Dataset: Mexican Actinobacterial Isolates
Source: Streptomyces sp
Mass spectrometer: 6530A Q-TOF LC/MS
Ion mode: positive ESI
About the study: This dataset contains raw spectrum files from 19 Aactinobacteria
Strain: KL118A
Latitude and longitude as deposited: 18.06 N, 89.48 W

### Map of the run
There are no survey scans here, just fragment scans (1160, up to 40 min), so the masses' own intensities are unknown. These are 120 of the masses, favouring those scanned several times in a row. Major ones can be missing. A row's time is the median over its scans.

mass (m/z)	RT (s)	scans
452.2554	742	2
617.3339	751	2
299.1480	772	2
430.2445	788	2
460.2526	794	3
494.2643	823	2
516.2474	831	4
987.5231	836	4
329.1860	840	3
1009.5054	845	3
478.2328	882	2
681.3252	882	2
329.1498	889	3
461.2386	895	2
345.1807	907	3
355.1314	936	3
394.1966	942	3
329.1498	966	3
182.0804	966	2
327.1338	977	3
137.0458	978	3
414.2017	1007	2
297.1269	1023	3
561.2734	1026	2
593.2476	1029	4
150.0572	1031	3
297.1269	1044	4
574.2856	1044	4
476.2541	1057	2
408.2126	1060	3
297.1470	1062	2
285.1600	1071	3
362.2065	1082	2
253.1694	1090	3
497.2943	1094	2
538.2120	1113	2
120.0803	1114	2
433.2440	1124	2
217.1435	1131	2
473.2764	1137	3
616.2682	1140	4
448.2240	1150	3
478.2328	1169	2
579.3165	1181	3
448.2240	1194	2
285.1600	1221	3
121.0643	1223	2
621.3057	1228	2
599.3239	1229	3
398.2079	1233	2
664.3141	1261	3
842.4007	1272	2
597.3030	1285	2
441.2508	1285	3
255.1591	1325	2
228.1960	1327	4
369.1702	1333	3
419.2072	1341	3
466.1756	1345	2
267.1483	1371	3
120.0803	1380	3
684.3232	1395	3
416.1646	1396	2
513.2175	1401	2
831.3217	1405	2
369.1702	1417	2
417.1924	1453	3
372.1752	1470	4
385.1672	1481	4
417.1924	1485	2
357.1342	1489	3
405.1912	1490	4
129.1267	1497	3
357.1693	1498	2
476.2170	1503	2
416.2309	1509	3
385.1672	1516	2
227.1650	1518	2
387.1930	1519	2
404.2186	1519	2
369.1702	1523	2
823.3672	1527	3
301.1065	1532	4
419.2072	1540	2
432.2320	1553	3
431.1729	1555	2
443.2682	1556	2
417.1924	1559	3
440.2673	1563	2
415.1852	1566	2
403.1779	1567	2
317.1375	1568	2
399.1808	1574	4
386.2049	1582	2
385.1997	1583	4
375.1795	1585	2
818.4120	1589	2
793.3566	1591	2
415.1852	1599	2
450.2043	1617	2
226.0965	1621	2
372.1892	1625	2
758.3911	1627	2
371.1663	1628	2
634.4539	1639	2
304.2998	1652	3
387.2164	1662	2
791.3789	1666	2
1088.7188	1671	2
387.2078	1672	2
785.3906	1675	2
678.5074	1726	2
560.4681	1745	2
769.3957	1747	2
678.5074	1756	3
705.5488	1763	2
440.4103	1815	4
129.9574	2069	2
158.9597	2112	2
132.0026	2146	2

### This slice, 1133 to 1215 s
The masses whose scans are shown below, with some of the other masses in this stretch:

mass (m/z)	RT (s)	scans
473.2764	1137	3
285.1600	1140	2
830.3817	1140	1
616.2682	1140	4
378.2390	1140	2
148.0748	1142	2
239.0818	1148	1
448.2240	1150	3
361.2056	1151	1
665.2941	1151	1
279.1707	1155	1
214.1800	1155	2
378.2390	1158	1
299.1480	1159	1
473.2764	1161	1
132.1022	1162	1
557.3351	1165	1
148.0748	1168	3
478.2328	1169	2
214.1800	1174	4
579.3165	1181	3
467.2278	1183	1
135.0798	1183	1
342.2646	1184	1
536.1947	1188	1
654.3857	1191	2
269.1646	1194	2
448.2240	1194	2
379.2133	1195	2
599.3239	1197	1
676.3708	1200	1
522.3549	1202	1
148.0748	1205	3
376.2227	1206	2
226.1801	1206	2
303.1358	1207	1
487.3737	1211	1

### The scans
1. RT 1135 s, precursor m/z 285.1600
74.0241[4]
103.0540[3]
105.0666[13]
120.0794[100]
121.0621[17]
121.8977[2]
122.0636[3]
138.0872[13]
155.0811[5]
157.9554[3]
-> [M+H]+ of C17H20N2O2; best candidate, uncertain: 2-amino-N-[2-(4-hydroxyphenyl)ethyl]-3-phenylpropanamide, NC(Cc1ccccc1)C(=O)NCCc1ccc(O)cc1.
Peaks:
- 155.0811 C7H11N2O2+
- 120.0794 C8H10N+
- 105.0666 C3H9N2O2+
- 74.0241 C2H4NO2+
Structure candidates for C17H20N2O2 [M+H]+, most likely first:
- 2-amino-N-[2-(4-hydroxyphenyl)ethyl]-3-phenylpropanamide, NC(Cc1ccccc1)C(=O)NCCc1ccc(O)cc1 (0.61)
- something else (0.39)

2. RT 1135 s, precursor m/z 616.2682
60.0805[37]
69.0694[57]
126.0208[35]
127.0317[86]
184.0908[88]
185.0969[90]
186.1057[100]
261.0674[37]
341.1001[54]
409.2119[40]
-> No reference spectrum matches. Formula: undetermined. Low-mass fragments fit 69.0694 C5H9+, 60.0805 C3H10N+.

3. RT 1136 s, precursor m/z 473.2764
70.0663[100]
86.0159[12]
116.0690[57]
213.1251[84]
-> Tentative composition C25H37N4O5+.
Peaks:
- 70.0663 C4H8N+

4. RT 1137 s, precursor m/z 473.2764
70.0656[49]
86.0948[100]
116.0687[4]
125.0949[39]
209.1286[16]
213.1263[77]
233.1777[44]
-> Ion formula C25H37N4O5+; adduct and structure open.
Peaks:
- 233.1777 C13H21N4+
- 213.1263 C15H17O+
- 209.1286 C11H17N2O2+
- 125.0949 C8H13O+
- 86.0948 C5H12N+
- 70.0656 C4H8N+

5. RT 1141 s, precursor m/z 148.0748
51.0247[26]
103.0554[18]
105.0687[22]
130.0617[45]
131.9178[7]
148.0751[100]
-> Tentative composition C9H10NO+.
Peaks:
- 148.0751 C9H10NO+ precursor
- 105.0687 C8H9+ (loss of HNCO)
- 103.0554 C8H7+ (loss of CH3NO)
- 51.0247 C4H3+ (loss of C5H7NO)

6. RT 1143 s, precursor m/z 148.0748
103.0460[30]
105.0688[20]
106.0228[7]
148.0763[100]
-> Tentative composition C9H10NO+. This scan alone may not settle the call.

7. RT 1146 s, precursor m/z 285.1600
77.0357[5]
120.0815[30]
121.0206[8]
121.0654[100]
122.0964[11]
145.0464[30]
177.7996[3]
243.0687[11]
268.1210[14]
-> Ion C17H21N2O2+, likely [M+H]+ of C17H20N2O2; structure open.
Peaks:
- 122.0964 C8H12N+
- 121.0654 C8H9O+
- 120.0815 C8H10N+
Structure candidates for C17H20N2O2 [M+H]+, most likely first:
- 2-amino-N-[(4-methoxyphenyl)methyl]-3-phenylpropanamide, COc1ccc(CNC(=O)C(N)Cc2ccccc2)cc1 (0.11)
- 3-(dimethylamino)-N-[(4-methoxyphenyl)methyl]benzamide, COc1ccc(CNC(=O)c2cccc(N(C)C)c2)cc1 (0.03)
- something else (0.86)

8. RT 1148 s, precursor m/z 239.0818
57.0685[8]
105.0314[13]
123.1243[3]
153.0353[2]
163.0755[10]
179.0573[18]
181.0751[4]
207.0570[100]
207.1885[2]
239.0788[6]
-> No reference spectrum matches. Ranked ion formulas (unconfirmed): C14H11N2O2+, score 0.77; C13H16ClO2+, score 0.17. If right, neutral C14H10N2O2, [M+H]+. If C14H11N2O2+: assigned product ions: 207.0570 C13H7N2O+, 181.0751 C12H9N2+, 105.0314 C7H5O+.

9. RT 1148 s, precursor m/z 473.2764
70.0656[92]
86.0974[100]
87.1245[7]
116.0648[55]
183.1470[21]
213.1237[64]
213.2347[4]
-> Ion formula C25H37N4O5+; adduct and structure open.
Peaks:
- 213.1237 C10H17N2O3+
- 183.1470 C10H19N2O+
- 86.0974 C5H12N+
- 70.0656 C4H8N+

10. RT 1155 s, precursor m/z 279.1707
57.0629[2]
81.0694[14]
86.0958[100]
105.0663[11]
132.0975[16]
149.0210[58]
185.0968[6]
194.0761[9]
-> Ion C15H23N2O3+, likely [M+H]+ of C15H22N2O3; structure open.
Peaks:
- 185.0968 C13H13O+
- 105.0663 C3H9N2O2+
- 86.0958 C5H12N+
- 81.0694 C6H9+
Structure candidates for C15H22N2O3 [M+H]+, most likely first:
- H-Leu-Phe-OH, CC(C)CC(N)C(=O)NC(Cc1ccccc1)C(=O)O (0.20)
- tolycaine, CCN(CC)CC(=O)Nc1c(C)cccc1C(=O)OC (0.04)
- something else (0.76)

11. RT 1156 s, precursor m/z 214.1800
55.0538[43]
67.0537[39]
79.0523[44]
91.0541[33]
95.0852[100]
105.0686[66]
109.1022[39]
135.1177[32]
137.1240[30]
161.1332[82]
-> Ion formula C12H24NO2+; adduct and structure open.
Peaks:
- 161.1332 C12H17+ (loss of 2 H2O + NH3)
- 135.1177 C10H15+
- 109.1022 C8H13+
- 105.0686 C8H9+
- 95.0852 C7H11+
- 91.0541 C7H7+
- 79.0523 C6H7+
- 67.0537 C5H7+
- 55.0538 C4H7+

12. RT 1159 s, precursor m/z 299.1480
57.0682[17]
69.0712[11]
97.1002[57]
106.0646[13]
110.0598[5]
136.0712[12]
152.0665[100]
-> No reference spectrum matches. Formula: undetermined. Low-mass fragments fit 97.1002 C7H13+, 69.0712 C5H9+, 57.0682 C4H9+.

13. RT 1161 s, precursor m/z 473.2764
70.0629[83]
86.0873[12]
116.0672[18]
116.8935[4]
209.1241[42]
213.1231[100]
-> Tentative composition C25H37N4O5+.
Peaks:
- 213.1231 C10H17N2O3+
- 209.1241 C6H17N4O4+

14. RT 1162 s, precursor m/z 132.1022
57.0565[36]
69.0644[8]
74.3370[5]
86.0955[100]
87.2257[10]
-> Ion C6H14NO2+, likely [M+H]+ of C6H13NO2; structure open.
Peaks:
- 86.0955 C5H12N+ (loss of CH2O2)
Structure candidates for C6H13NO2 [M+H]+, most likely first:
- Isoleucine, CCC(C)C(N)C(=O)O (0.37)
- Leucine, CC(C)CC(N)C(=O)O (0.05)
- 2-(ethylamino)butanoic acid, CCNC(CC)C(=O)O (0.03)
- something else (0.55)

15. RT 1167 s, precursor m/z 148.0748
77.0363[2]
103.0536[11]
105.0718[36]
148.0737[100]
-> Ion formula C9H10NO+; adduct and structure open. This scan alone may not settle the call.

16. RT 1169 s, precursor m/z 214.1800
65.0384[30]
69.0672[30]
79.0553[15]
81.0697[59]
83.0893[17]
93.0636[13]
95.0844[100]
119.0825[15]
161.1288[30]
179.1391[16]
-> Ion formula C12H24NO2+; adduct and structure open.
Peaks:
- 95.0844 C7H11+
- 81.0697 C6H9+
- 79.0553 C6H7+
- 65.0384 C5H5+

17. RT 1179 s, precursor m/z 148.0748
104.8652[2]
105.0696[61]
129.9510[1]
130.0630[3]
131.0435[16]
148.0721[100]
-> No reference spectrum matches. Ranked ion formulas (unconfirmed): C9H10NO+, score 0.68. If right, neutral C9H9NO, [M+H]+. Neutral losses: HNCO to 105.0696.

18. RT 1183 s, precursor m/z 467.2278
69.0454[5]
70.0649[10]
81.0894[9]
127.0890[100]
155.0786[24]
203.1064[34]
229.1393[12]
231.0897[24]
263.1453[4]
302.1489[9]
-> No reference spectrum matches. Formula: undetermined. Low-mass fragments fit 70.0649 C4H8N+, 69.0454 C3H5N2+.

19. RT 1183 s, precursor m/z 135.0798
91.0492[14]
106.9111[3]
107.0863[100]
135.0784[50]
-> Ion C9H11O+, likely [M+H]+ of C9H10O; structure open.
Peaks:
- 135.0784 C9H11O+ precursor
- 107.0863 C8H11+ (loss of CO)
Structure candidates for C9H10O [M+H]+, most likely first:
- 2,4-Dimethylbenzaldehyde, Cc1ccc(C=O)c(C)c1 (0.23)
- 3,4-Dimethylbenzaldehyde, Cc1ccc(C=O)cc1C (0.17)
- 3,5-Dimethylbenzaldehyde, Cc1cc(C)cc(C=O)c1 (0.05)
- 2,5-dimethylbenzaldehyde, Cc1ccc(C)c(C=O)c1 (0.03)
- something else (0.52)

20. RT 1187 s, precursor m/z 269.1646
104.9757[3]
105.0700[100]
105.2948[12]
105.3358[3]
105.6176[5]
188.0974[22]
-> Ion C17H21N2O+, likely [M+H]+ of C17H20N2O; structure open.
Peaks:
- 105.0700 C8H9+
Structure candidates for C17H20N2O [M+H]+, most likely first:
- 1,3-Diphenethylurea, O=C(NCCc1ccccc1)NCCc1ccccc1 (0.42)
- something else (0.58)

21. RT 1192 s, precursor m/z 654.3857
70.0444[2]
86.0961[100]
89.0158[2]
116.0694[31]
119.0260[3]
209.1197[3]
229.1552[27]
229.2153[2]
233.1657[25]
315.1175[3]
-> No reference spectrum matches. Formula: undetermined. Low-mass fragments fit 116.0694 C5H10NO2+, 86.0961 C5H12N+.

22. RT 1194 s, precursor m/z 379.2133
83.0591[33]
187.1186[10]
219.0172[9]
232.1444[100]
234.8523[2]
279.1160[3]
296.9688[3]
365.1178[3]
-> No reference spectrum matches. Ranked ion formulas (unconfirmed): C22H27N4O2+, score 0.10.

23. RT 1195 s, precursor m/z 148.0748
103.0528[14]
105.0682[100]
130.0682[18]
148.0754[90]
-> Ion formula C9H10NO+; adduct and structure open. This scan alone may not settle the call.
Peaks:
- 148.0754 C9H10NO+ precursor
- 105.0682 C8H9+ (loss of HNCO)
- 103.0528 C8H7+ (loss of CH3NO)

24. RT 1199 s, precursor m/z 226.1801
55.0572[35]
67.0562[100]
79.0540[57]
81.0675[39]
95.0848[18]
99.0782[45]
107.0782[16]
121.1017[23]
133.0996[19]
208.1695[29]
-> Ion formula C13H24NO2+; adduct and structure open. Much of the strong signal is not assigned to this ion.

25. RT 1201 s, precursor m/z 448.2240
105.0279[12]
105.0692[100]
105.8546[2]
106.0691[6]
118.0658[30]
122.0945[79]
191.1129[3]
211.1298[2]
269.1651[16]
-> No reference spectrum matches. Ranked ion formulas (unconfirmed): C26H30N3O4+, score 0.28.

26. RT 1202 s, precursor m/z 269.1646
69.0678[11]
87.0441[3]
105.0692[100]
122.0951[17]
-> [M+H]+ of C17H20N2O, probably 1,3-Diphenethylurea, O=C(NCCc1ccccc1)NCCc1ccccc1.
Peaks:
- 122.0951 C8H12N+ (piece *NCCc1ccccc1)
- 105.0692 C8H9+ (piece *CCc1ccccc1)
Structure candidates for C17H20N2O [M+H]+, most likely first:
- 1,3-Diphenethylurea, O=C(NCCc1ccccc1)NCCc1ccccc1 (0.75)
- something else (0.25)

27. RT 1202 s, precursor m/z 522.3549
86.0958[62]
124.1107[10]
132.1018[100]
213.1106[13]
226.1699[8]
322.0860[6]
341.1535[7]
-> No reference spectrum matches. Ranked ion formulas (unconfirmed): C33H48NO4+, score 0.08. Low-mass fragments fit 86.0958 C5H12N+.

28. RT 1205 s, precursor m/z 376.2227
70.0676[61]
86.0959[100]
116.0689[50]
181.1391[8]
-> Tentative composition C20H30N3O4+.
Peaks:
- 116.0689 C5H10NO2+
- 86.0959 C5H12N+
Structure candidates for C20H29N3O4 [M+H]+, most likely first:
- Leu-Phe-Pro, CC(C)CC(N)C(=O)NC(Cc1ccccc1)C(=O)N1CCCC1C(=O)O (0.37)
- Ile-Phe-Pro, CCC(C)C(N)C(=O)NC(Cc1ccccc1)C(=O)N1CCCC1C(=O)O (0.04)
- Leu-Pro-Phe, CC(C)CC(N)C(=O)N1CCCC1C(=O)NC(Cc1ccccc1)C(=O)O (0.04)
- something else (0.55)

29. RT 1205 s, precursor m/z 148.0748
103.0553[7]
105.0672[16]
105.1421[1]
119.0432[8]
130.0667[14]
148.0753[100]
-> Ion formula C9H10NO+; adduct and structure open. This scan alone may not settle the call.

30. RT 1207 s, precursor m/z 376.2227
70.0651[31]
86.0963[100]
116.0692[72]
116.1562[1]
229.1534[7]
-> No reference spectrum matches. Ranked ion formulas (unconfirmed): C20H30N3O4+, score 0.13. Low-mass fragments fit 116.0692 C5H10NO2+, 86.0963 C5H12N+, 70.0651 C4H8N+.

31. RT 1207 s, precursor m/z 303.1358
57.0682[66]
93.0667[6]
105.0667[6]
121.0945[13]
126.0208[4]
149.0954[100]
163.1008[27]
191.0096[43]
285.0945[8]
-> Tentative composition C14H24O5P+.
Peaks:
- 191.0096 C6H8O5P+
- 149.0954 C10H13O+
- 57.0682 C4H9+
Structure candidates for C14H23O5P [M+H]+, most likely first:
- (3,5-ditert-butyl-4-hydroxyphenyl) dihydrogen phosphate, CC(C)(C)c1cc(OP(=O)(O)O)cc(C(C)(C)C)c1O (0.19)
- CC(C)(C)c1cc(OP(=O)(O)O)c(C(C)(C)C)cc1O (in silico) (0.04)
- something else (0.77)

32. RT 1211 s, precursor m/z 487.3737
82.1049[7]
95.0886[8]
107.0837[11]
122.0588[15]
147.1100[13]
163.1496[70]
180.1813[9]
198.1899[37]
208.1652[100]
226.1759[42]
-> Tentative composition C26H51N2O6+. This scan alone may not settle the call. Much of the strong signal is not assigned to this ion.

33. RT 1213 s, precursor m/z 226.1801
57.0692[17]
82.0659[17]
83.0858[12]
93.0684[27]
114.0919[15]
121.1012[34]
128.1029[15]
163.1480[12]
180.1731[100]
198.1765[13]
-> Ion C13H24NO2+, likely [M+H]+ of C13H23NO2; structure open.
Peaks:
- 180.1731 C12H22N+ (loss of CH2O2)
- 163.1480 C12H19+ (loss of CH5NO2)
- 121.1012 C9H13+
- 114.0919 C6H12NO+
- 93.0684 C7H9+
- 83.0858 C6H11+
- 82.0659 C5H8N+
- 57.0692 C4H9+

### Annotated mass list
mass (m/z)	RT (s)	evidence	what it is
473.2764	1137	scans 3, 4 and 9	tentatively C25H37N4O5+
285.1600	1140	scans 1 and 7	tentatively 2-amino-N-[2-(4-hydroxyphenyl)ethyl]-3-phenylpropanamide, C17H20N2O2 [M+H]+
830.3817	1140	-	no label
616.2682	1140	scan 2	no label
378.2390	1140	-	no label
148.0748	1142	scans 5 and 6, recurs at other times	tentatively C9H10NO+ (perhaps background, or a peak's tail)
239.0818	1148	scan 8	no label
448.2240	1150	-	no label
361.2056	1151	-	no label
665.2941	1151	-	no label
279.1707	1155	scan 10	probably C15H22N2O3 [M+H]+
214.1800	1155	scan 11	C12H24NO2+
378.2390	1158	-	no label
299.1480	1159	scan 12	no label
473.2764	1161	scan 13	tentatively C25H37N4O5+
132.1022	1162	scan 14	probably C6H13NO2 [M+H]+
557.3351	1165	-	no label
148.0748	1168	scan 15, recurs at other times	probably C9H10NO+ (perhaps background, or a peak's tail)
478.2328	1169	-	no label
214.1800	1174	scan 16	C12H24NO2+
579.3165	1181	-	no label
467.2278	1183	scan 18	no label
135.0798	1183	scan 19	probably C9H10O [M+H]+
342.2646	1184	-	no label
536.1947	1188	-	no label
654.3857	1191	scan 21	no label
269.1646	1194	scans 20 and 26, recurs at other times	likely 1,3-Diphenethylurea, C17H20N2O [M+H]+ (perhaps background, or a peak's tail)
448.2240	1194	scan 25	no label
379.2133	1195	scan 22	no label
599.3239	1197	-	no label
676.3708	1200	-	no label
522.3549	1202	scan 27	no label
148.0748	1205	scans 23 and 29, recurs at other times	probably C9H10NO+ (perhaps background, or a peak's tail)
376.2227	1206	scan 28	tentatively C20H30N3O4+
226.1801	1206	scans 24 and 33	probably C13H23NO2 [M+H]+
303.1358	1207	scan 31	tentatively C14H24O5P+
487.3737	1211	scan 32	tentatively C26H51N2O6+ (the spectrum may be mixed)